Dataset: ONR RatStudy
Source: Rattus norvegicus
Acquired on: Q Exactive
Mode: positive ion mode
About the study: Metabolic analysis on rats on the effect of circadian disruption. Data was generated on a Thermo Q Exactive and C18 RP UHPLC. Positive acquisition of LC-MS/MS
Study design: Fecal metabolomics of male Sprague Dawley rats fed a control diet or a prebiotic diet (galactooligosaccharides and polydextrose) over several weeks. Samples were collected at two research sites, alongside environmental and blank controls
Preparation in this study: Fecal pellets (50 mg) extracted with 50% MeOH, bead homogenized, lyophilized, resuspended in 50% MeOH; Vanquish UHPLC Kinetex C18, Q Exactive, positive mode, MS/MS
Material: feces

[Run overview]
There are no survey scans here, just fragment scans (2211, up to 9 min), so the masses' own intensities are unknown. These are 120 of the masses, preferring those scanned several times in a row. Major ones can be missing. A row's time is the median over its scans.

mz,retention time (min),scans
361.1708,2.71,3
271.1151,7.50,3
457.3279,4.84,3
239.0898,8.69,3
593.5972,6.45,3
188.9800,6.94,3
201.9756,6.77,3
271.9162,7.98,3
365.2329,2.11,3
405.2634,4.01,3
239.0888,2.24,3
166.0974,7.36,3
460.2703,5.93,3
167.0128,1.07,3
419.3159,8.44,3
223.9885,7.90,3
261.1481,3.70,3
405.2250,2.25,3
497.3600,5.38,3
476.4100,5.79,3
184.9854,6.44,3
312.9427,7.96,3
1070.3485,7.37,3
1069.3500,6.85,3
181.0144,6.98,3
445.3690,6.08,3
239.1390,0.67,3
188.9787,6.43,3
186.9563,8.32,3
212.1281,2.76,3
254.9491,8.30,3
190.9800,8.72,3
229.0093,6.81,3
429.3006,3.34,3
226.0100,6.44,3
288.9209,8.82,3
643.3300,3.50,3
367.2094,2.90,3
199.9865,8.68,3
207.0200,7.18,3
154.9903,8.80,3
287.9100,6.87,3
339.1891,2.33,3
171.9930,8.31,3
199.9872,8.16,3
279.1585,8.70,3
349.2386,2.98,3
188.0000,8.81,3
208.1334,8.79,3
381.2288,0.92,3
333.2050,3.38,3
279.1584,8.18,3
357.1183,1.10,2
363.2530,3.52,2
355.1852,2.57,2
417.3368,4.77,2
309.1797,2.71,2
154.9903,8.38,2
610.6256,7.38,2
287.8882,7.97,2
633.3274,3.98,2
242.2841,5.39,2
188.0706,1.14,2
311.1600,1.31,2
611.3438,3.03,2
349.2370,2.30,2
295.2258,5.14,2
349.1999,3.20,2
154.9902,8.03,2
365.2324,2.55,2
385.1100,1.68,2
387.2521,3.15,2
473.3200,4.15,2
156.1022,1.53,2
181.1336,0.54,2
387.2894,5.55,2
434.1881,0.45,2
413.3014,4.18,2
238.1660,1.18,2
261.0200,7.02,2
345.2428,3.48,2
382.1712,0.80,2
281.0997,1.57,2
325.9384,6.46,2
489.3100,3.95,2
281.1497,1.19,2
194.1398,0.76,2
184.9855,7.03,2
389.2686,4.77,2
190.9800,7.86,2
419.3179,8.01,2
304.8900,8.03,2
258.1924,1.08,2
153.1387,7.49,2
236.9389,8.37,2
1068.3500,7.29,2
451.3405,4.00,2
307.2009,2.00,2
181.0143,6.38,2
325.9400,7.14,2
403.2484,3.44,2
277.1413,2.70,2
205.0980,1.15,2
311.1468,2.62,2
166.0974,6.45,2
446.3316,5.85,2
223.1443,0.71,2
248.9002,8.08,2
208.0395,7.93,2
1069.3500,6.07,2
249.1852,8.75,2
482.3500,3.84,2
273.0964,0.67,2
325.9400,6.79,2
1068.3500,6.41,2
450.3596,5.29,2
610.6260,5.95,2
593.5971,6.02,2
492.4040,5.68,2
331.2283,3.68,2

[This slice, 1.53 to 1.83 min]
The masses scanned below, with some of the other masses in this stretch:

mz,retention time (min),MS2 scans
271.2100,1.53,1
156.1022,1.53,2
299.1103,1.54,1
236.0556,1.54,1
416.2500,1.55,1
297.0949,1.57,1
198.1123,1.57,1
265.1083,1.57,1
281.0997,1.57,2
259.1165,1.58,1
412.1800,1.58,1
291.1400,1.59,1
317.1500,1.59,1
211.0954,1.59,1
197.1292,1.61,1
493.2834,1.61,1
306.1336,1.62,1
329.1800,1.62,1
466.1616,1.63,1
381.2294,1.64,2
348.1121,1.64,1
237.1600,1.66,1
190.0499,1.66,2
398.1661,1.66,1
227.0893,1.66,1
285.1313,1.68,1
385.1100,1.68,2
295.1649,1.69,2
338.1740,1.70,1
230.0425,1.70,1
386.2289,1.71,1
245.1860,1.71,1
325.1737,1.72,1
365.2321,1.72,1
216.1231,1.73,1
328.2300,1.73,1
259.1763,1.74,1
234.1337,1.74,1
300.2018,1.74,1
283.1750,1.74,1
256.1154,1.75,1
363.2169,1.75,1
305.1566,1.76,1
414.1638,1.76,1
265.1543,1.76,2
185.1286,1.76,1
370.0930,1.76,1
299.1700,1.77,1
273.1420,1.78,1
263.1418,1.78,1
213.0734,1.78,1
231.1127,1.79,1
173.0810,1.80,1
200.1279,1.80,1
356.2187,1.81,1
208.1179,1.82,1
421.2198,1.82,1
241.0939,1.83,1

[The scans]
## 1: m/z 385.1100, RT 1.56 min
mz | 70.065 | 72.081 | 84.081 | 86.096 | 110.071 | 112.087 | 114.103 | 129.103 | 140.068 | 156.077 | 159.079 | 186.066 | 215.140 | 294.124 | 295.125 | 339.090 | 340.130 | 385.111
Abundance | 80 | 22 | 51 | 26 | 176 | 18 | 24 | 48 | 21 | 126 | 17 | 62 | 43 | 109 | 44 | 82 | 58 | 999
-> Low-mass fragments fit 129.103 C6H13N2O+, 86.096 C5H12N+, 84.081 C5H10N+, 72.081 C4H10N+, 70.065 C4H8N+. No formula scored well. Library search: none.

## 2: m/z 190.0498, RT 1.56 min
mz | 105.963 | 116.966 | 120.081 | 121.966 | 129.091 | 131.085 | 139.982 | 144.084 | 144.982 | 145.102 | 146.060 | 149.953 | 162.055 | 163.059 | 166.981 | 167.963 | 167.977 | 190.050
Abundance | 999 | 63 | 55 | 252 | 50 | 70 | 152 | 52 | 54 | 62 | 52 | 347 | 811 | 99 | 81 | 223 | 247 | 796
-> Ion formula C10H8NO3+; adduct and structure open. This scan alone may not settle the call. Some main peaks are unassigned, so the spectrum may be mixed.

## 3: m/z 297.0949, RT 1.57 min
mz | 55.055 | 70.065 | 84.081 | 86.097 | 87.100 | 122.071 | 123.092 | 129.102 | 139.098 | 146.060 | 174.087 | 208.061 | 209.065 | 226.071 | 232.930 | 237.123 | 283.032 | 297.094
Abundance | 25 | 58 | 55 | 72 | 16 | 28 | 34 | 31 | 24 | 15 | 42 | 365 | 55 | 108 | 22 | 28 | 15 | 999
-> Reads as inorganic or metal-containing ion. This scan alone may not settle the call.

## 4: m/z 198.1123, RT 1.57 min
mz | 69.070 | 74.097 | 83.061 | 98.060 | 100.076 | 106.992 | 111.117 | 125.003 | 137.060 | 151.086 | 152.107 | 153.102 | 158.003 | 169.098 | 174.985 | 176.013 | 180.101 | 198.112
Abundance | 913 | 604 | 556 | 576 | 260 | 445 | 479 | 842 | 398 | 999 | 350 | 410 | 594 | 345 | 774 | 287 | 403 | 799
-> Tentative composition C10H16NO3+.
Peaks:
  69.070 C5H9+ loss of C5H7NO3
  74.097 C4H12N+ loss of C6H4O3
  98.060 C5H8NO+ loss of C5H8O2
  100.076 C5H10NO+ loss of C5H6O2
  111.117 C8H15+ loss of C2HNO3
  137.060 C8H9O2+ loss of C2H7NO
  152.107 C9H14NO+ loss of CH2O2
  180.101 C10H14NO2+ loss of H2O
  198.112 C10H16NO3+ precursor

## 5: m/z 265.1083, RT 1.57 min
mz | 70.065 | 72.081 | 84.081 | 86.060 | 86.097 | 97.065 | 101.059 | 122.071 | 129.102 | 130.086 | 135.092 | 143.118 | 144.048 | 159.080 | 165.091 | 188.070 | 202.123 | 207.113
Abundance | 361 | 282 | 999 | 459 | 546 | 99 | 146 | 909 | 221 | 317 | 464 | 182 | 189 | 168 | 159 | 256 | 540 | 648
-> Low-mass fragments fit 135.092 C8H11N2+, 97.065 C6H9O+, 86.097 C5H12N+, 86.060 C4H8NO+, 84.081 C5H10N+, 72.081 C4H10N+, 70.065 C4H8N+. No formula scored well. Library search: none.

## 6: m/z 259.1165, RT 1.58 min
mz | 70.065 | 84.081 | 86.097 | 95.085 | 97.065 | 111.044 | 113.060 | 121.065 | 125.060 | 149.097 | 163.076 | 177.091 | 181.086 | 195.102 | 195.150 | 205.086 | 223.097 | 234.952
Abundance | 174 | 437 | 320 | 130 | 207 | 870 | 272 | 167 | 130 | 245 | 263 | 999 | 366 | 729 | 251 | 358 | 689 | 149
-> Mass differences fit 2 H2O to 223.097, CH2O2 + H2O to 195.102, C6H10O4 to 113.060, C6H10O5 to 97.065. Low-mass fragments fit 149.097 C10H13O+, 97.065 C6H9O+, 95.085 C7H11+, 86.097 C5H12N+, 84.081 C5H10N+, 70.065 C4H8N+. No formula scored well. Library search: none.

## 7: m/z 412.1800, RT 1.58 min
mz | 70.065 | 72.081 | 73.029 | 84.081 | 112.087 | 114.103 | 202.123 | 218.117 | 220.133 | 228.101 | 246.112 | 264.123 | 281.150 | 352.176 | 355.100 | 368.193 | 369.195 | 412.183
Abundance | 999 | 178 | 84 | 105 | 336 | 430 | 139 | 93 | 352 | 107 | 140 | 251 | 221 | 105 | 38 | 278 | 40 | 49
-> Low-mass fragments fit 112.087 C5H10N3+, 84.081 C5H10N+, 73.029 C3H5O2+, 72.081 C4H10N+, 70.065 C4H8N+. No formula scored well. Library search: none.

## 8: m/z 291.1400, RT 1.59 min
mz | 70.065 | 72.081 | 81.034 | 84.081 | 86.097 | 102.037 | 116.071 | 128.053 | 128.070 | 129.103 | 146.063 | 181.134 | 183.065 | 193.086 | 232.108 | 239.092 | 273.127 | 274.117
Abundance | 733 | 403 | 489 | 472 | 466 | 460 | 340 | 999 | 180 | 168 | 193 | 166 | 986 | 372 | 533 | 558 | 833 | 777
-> Low-mass fragments fit 86.097 C5H12N+, 84.081 C5H10N+, 81.034 C5H5O+, 72.081 C4H10N+, 70.065 C4H8N+. No formula scored well. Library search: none.

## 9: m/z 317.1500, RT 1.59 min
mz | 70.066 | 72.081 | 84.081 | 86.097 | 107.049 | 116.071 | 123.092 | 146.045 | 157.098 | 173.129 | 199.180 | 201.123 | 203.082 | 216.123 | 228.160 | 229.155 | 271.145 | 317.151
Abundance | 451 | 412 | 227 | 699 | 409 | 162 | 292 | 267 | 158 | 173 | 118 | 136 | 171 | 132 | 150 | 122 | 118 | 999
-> Mass differences fit CH2O2 to 271.145. Candidate ion formulas, none certain: C17H21N2O4+ 0.82. The first would be C17H20N2O4 as [M+H]+. Under C17H21N2O4+: fragments: 271.145 C16H19N2O2+, 203.082 C11H11N2O2+, 201.123 C9H17N2O3+, 157.098 C7H13N2O2+, 146.045 C5H8NO4+, 123.092 C7H11N2+, 116.071 C5H10NO2+, 107.049 C7H7O+, 86.097 C5H12N+, 84.081 C5H10N+, 72.081 C4H10N+, 70.066 C4H8N+. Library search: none.

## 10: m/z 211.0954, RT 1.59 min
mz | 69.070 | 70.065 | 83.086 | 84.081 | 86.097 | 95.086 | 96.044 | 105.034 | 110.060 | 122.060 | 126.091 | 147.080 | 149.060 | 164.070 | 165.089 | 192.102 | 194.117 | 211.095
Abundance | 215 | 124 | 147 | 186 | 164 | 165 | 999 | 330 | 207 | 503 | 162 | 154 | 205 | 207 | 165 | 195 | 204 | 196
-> Mass differences fit CH2O2 to 165.089, CH2O2 + H2O to 147.080. Low-mass fragments fit 95.086 C7H11+, 83.086 C6H11+, 70.065 C4H8N+, 69.070 C5H9+. No formula scored well. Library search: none.

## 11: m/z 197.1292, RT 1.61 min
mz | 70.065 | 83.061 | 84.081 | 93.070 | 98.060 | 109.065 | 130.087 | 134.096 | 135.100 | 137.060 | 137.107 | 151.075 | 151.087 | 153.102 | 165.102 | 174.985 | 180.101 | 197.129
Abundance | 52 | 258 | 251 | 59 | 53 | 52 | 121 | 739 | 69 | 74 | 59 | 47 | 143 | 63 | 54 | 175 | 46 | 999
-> Tentatively alpha-Amino-1H-pyrrole-1-hexanoic acid, NC(CCCCn1cccc1)C(=O)O (C10H16N2O2, [M+H]+).
Ranked candidates for C10H16N2O2 [M+H]+:
  alpha-Amino-1H-pyrrole-1-hexanoic acid, NC(CCCCn1cccc1)C(=O)O (55%)
  Amyclenomycin, NC1C=CC(CCC(N)C(=O)O)C=C1 (6%)
  other (39%)
Peaks:
  70.065 C4H8N+ loss of C6H9NO2
  83.061 C4H7N2+ loss of C6H10O2
  84.081 C5H10N+ loss of C5H7NO2
  93.070 C7H9+ loss of C3H8N2O2
  98.060 C5H8NO+ loss of C5H9NO
  109.065 C7H9O+ loss of C3H8N2O
  130.087 C6H12NO2+ loss of C4H5N
  134.096 C9H12N+ loss of CH5NO2
  137.060 C8H9O2+ loss of C2H8N2
  137.107 C8H13N2+ loss of C2H4O2
  151.075 C9H11O2+ loss of CH6N2
  151.087 C8H11N2O+ loss of C2H6O
  153.102 C8H13N2O+ loss of C2H4O
  165.102 C9H13N2O+ loss of CH4O
  180.101 C10H14NO2+ loss of NH3
  197.129 C10H17N2O2+ precursor

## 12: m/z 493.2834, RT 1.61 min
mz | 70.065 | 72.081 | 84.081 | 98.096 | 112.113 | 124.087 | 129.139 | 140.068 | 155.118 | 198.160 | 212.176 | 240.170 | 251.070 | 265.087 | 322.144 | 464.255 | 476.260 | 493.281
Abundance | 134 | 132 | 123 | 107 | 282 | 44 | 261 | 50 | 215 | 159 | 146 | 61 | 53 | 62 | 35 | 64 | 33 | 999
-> [M+H]+ of C28H36N4O4; a weak lead is O=C1C2c3cc(ccc3OC2c2ccc(O)cc2)C2CC(O)=NCCCN1CCCCNCCCN2 or something close to it.
Ranked candidates for C28H36N4O4 [M+H]+:
  O=C1C2c3cc(ccc3OC2c2ccc(O)cc2)C2CC(O)=NCCCN1CCCCNCCCN2 (36%)
  O=C1CC2NCCCNCCCCN(CCCN1)C(=O)C1c3c(cccc32)OC1c1ccc(O)cc1 (12%)
  O=C1CC2NCCCNCCCCN(CCCN1)C(=O)C=Cc1ccc(O)c(c1)Oc1ccc2cc1 (9%)
  O=C1CC2NCCCCNCCCN(CCCN1)C(=O)C1c3cc2ccc3OC1c1ccc(O)cc1 (6%)
  other (37%)
Peaks:
  70.065 C4H8N+
  72.081 C4H10N+
  84.081 C5H10N+
  98.096 C6H12N+
  112.113 C7H14N+
  124.087 C6H10N3+
  129.139 C7H17N2+
  155.118 C8H15N2O+
  198.160 C10H20N3O+
  212.176 C11H22N3O+
  240.170 C12H22N3O2+
  251.070 C16H11O3+
  265.087 C17H13O3+
  322.144 C20H20NO3+ loss of C8H17N3O
  464.255 C27H34N3O4+ loss of CH3N
  493.281 C28H37N4O4+ precursor

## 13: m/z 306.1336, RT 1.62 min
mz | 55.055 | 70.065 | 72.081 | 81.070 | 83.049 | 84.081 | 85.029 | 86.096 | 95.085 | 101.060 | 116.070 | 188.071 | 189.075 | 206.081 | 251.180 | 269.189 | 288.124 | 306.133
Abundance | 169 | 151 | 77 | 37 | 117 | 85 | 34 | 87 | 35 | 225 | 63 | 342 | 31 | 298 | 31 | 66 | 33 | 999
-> Tentative composition C16H20NO5+.
Peaks:
  55.055 C4H7+
  70.065 C4H8N+
  72.081 C4H10N+
  81.070 C6H9+
  83.049 C5H7O+
  84.081 C5H10N+
  85.029 C4H5O2+
  86.096 C5H12N+
  95.085 C7H11+
  101.060 C5H9O2+
  116.070 C5H10NO2+ loss of C11H10O3
  188.071 C11H10NO2+ loss of C5H10O3
  206.081 C11H12NO3+ loss of C5H8O2
  288.124 C16H18NO4+ loss of H2O
  306.133 C16H20NO5+ precursor

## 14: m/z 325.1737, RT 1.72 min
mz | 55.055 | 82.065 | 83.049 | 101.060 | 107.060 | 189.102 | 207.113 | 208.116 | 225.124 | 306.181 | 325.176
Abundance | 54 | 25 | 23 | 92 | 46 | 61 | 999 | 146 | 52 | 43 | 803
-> Tentative composition C16H25N2O5+. This scan alone may not settle the call.
Peaks:
  55.055 C4H7+
  101.060 C5H9O2+
  107.060 C6H7N2+
  189.102 C11H13N2O+ loss of C5H12O4
  207.113 C11H15N2O2+ loss of C5H10O3
  225.124 C11H17N2O3+ loss of C5H8O2
  325.176 C16H25N2O5+ precursor

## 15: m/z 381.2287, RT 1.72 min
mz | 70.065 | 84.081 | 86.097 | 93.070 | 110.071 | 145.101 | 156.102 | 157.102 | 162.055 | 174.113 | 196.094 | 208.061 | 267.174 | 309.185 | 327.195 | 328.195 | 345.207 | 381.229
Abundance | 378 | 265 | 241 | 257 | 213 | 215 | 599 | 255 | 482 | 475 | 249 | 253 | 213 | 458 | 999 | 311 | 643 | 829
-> Mass differences fit 2 H2O to 345.207. Candidate ion formulas, none certain: C22H29N4O2+ 0.59. The first would be C22H28N4O2 as [M+H]+. Under C22H29N4O2+: fragments: 345.207 C22H25N4+, 267.174 C19H23O+, 162.055 C9H8NO2+, 157.102 C12H13+, 156.102 C8H14NO2+, 145.101 C11H13+, 110.071 C5H8N3+, 93.070 C7H9+, 86.097 C5H12N+, 84.081 C5H10N+, 70.065 C4H8N+. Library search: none.

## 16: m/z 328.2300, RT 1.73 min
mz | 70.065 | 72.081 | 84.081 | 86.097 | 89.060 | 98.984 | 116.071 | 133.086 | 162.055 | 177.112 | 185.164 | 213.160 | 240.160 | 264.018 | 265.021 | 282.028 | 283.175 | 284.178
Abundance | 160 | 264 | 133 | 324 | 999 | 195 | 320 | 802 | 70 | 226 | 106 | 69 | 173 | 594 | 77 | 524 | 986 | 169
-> Low-mass fragments fit 116.071 C5H10NO2+, 89.060 C4H9O2+, 86.097 C5H12N+, 84.081 C5H10N+, 72.081 C4H10N+, 70.065 C4H8N+. No formula scored well. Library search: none.

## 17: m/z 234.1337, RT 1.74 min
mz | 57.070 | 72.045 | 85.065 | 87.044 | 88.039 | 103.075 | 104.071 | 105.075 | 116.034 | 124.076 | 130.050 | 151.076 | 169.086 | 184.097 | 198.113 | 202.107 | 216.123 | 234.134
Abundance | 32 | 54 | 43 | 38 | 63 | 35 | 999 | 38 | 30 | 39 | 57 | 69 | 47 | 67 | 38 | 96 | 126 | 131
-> Tentatively Methyl pantothenate, COC(=O)CCNC(=O)C(O)C(C)(C)CO (C10H19NO5, [M+H]+).
Ranked candidates for C10H19NO5 [M+H]+:
  Methyl pantothenate, COC(=O)CCNC(=O)C(O)C(C)(C)CO (55%)
  other (45%)
Peaks:
  72.045 C3H6NO+ loss of C7H14O4
  85.065 C5H9O+ loss of C5H11NO4
  88.039 C3H6NO2+ loss of C7H14O3
  104.071 C4H10NO2+ loss of C6H10O3
  130.050 C5H8NO3+ loss of C5H12O2
  151.076 C9H11O2+
  169.086 C9H13O3+
  184.097 C9H14NO3+
  202.107 C9H16NO4+ loss of CH4O
  216.123 C10H18NO4+ loss of H2O
  234.134 C10H20NO5+ precursor

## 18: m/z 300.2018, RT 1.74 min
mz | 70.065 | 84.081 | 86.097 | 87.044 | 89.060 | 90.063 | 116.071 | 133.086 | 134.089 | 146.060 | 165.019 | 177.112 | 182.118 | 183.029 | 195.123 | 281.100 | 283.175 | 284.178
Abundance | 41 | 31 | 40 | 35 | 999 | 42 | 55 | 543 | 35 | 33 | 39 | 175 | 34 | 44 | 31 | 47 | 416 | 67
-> [M+NH4]+ of C12H26O7: Hexaethylene glycol, OCCOCCOCCOCCOCCOCCO.
Ranked candidates for C12H26O7 [M+NH4]+:
  Hexaethylene glycol, OCCOCCOCCOCCOCCOCCO (92%)
  other (8%)
Peaks:
  89.060 C4H9O2+
  133.086 C6H13O3+
  283.175 C12H27O7+ loss of NH3

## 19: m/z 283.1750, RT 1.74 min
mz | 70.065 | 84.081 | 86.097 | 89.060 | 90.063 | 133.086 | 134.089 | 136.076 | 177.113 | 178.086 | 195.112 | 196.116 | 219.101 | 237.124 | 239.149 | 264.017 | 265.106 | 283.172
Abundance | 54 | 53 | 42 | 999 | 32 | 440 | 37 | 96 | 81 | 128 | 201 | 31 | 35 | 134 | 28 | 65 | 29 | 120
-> Appears at about the same time as scan 18, and the two masses fit one molecule, C12H26O7, as [M+NH4]+ there and [M+H]+ here. Tentatively Hexaethylene glycol, OCCOCCOCCOCCOCCOCCO (C12H26O7, [M+H]+).
Ranked candidates for C12H26O7 [M+H]+:
  Hexaethylene glycol, OCCOCCOCCOCCOCCOCCO (58%)
  other (42%)
Peaks:
  89.060 C4H9O2+ loss of C8H18O5
  133.086 C6H13O3+ loss of C6H14O4
  177.113 C8H17O4+ loss of C4H10O3
  283.172 C12H27O7+ precursor

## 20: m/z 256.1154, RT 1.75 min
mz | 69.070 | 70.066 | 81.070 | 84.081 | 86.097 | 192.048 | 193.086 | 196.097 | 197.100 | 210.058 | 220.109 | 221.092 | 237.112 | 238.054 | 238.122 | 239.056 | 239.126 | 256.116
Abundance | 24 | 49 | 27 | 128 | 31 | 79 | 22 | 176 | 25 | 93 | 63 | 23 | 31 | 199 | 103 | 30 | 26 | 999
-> Appears at about the same time as scan 17, and together they fit one molecule, C10H19NO5, as [M+H]+ there and [M+Na]+ here. That would make the ion C10H19NNaO5+.

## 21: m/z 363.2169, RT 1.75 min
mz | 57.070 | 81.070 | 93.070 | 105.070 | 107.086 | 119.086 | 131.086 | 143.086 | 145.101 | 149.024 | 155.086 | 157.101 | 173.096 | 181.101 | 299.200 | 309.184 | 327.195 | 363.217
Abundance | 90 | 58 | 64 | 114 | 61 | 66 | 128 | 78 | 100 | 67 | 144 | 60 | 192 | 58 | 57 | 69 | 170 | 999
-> Mass differences fit 2 H2O to 327.195, 3 H2O to 309.184, CH2O2 + H2O to 299.200. Low-mass fragments fit 157.101 C12H13+, 155.086 C12H11+, 145.101 C11H13+, 143.086 C11H11+, 131.086 C10H11+, 119.086 C9H11+, 107.086 C8H11+, 105.070 C8H9+, 93.070 C7H9+, 81.070 C6H9+, 57.070 C4H9+. No formula scored well. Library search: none.

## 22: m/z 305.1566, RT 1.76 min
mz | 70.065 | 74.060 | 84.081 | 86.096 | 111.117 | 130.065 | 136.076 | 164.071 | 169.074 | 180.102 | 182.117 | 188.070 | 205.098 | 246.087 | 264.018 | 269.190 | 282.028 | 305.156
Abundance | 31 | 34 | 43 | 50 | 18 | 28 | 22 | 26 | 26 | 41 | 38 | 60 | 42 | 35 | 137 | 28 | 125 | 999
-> Appears at about the same time as scan 18, and together they fit one molecule, C12H26O7, as [M+NH4]+ there and [M+Na]+ here. Without that clue: Low-mass fragments fit 111.117 C8H15+, 86.096 C5H12N+, 84.081 C5H10N+, 74.060 C3H8NO+, 70.065 C4H8N+. No formula scored well. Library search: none.

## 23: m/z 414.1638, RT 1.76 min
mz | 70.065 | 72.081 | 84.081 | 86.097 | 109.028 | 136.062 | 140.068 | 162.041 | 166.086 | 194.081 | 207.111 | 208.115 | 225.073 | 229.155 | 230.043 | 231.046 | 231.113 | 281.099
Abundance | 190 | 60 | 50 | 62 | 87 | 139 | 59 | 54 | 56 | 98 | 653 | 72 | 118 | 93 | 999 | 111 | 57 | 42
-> Tentative composition C19H25N3NaO6+. Another ion of the same compound would help confirm this.
Peaks:
  70.065 C4H8N+
  72.081 C4H10N+
  84.081 C5H10N+
  86.097 C5H12N+
  109.028 C6H5O2+
  140.068 C5H11NNaO2+
  166.086 C9H12NO2+
  194.081 C10H12NO3+
  207.111 C9H16N2NaO2+
  225.073 C9H14NaO5+ loss of C10H11N3O
  230.043 C10H9NNaO4+ loss of C9H16N2O2
  231.113 C13H15N2O2+ loss of C6H10NNaO4
  281.099 C12H18NaO6+ loss of C7H7N3

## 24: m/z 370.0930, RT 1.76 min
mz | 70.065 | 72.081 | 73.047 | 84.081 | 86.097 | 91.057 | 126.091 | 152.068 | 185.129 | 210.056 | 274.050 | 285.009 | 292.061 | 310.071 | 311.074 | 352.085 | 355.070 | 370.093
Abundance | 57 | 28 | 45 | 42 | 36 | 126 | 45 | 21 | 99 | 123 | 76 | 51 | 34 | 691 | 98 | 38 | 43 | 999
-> Mass differences fit C2H4O2 to 310.071. Low-mass fragments fit 86.097 C5H12N+, 84.081 C5H10N+, 70.065 C4H8N+. Candidate ion formulas, none certain: C14H21NNaO7S+ 0.17. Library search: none.

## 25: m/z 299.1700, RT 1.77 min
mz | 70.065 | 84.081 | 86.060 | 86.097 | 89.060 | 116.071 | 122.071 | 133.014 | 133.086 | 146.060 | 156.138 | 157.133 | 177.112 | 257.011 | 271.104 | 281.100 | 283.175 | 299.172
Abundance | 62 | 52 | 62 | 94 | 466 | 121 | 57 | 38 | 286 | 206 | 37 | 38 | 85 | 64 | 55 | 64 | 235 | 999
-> Low-mass fragments fit 133.086 C6H13O3+, 116.071 C5H10NO2+, 89.060 C4H9O2+, 86.097 C5H12N+, 86.060 C4H8NO+, 84.081 C5H10N+, 70.065 C4H8N+. No formula scored well. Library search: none.

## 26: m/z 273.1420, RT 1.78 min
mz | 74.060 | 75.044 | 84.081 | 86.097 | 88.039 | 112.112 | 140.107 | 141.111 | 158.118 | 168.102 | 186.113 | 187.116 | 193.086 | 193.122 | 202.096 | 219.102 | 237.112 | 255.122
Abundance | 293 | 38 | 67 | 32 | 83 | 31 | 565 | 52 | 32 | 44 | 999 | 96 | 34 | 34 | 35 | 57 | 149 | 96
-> Low-mass fragments fit 88.039 C3H6NO2+, 84.081 C5H10N+, 74.060 C3H8NO+. No formula scored well. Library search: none.

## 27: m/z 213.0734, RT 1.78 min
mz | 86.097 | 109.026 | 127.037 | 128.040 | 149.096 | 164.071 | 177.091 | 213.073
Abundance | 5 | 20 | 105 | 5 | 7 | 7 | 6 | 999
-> Tentative composition C8H14NaO5+.
Peaks:
  109.026 C4H6NaO2+ loss of C4H8O3
  127.037 C4H8NaO3+ loss of C4H6O2
  213.073 C8H14NaO5+ precursor

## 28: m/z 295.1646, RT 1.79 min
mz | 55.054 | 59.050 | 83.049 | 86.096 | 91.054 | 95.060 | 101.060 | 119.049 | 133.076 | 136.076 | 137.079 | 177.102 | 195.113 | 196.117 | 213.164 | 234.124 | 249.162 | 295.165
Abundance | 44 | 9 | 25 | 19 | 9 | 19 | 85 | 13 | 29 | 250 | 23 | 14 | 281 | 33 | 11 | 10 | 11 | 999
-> Ion formula C15H23N2O4+; adduct and structure open.
Peaks:
  55.054 C4H7+
  83.049 C5H7O+
  86.096 C5H12N+
  95.060 C5H7N2+
  101.060 C5H9O2+ loss of C10H14N2O2
  119.049 C8H7O+ loss of C7H16N2O3
  133.076 C8H9N2+ loss of C7H14O4
  136.076 C8H10NO+ loss of C7H13NO3
  177.102 C10H13N2O+ loss of C5H10O3
  195.113 C10H15N2O2+ loss of C5H8O2
  295.165 C15H23N2O4+ precursor

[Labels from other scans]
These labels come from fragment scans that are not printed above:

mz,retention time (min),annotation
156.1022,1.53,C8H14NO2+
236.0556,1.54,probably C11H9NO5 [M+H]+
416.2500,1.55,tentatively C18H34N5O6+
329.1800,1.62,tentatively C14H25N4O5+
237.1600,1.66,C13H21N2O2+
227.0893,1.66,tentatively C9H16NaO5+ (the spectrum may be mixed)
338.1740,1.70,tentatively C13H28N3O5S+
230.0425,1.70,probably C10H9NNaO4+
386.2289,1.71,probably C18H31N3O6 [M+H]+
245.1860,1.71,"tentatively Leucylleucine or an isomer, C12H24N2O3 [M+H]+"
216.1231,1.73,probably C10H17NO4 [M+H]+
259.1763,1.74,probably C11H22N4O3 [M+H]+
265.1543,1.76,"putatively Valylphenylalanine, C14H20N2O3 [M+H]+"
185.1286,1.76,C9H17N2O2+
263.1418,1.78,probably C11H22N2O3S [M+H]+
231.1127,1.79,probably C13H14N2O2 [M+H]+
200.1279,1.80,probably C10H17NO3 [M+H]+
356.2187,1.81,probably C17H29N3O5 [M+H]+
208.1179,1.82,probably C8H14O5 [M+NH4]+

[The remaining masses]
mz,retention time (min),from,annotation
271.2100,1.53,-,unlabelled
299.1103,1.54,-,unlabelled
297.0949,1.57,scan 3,probably an inorganic or metal-containing ion
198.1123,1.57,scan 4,tentatively C10H16NO3+
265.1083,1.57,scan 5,unlabelled
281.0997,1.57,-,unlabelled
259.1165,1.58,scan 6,unlabelled
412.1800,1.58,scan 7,unlabelled
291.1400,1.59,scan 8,unlabelled
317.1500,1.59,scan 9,unlabelled
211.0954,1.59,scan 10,unlabelled
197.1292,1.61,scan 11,"tentatively alpha-Amino-1H-pyrrole-1-hexanoic acid, C10H16N2O2 [M+H]+"
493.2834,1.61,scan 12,"tentatively O=C1C2c3cc(ccc3OC2c2ccc(O)cc2)C2CC(O)=NCCCN1CCCCNCCCN2 or an isomer, C28H36N4O4 [M+H]+"
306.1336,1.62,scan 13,tentatively C16H20NO5+
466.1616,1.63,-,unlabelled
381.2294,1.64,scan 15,unlabelled
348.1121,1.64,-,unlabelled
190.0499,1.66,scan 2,probably C10H8NO3+ (the spectrum may be mixed)
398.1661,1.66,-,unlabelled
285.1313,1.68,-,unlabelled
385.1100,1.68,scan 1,unlabelled
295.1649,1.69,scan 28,C15H23N2O4+
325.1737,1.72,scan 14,tentatively C16H25N2O5+
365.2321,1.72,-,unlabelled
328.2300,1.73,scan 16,unlabelled
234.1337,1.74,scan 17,"tentatively Methyl pantothenate, C10H19NO5 [M+H]+"
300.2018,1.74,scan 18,"Hexaethylene glycol, C12H26O7 [M+NH4]+, usually a lab contaminant"
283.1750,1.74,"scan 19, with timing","probably [M+H]+ of the molecule that gives 300.2018 (Hexaethylene glycol), usually a lab contaminant"
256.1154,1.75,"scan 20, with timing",probably [M+Na]+ of the molecule that gives 234.1337 (tentatively Methyl pantothenate)
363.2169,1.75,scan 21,unlabelled
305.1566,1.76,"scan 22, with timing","probably [M+Na]+ of the molecule that gives 300.2018 (Hexaethylene glycol), usually a lab contaminant"
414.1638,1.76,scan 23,tentatively C19H25N3NaO6+
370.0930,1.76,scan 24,unlabelled
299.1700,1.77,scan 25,unlabelled
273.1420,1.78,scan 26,unlabelled
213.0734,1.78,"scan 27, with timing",probably [M+Na]+ of the molecule that gives 208.1179 (C8H14O5)
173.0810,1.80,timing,probably [M+H-H2O]+ of the molecule that gives 208.1179 (C8H14O5)
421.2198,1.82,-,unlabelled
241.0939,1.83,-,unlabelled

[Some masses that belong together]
- At 1.74 min, 2 masses probably come from one molecule, tentatively Methyl pantothenate (C10H19NO5): 234.1337 [M+H]+ and 256.1154 [M+Na]+.
- At 1.74 min, 3 masses probably come from one molecule, Hexaethylene glycol (C12H26O7), usually a lab contaminant: 300.2018 [M+NH4]+, 283.1750 [M+H]+ and 305.1566 [M+Na]+.
- At 1.82 min, 3 masses probably come from one molecule, C8H14O5: 208.1179 [M+NH4]+, 213.0734 [M+Na]+ and 173.0810 [M+H-H2O]+.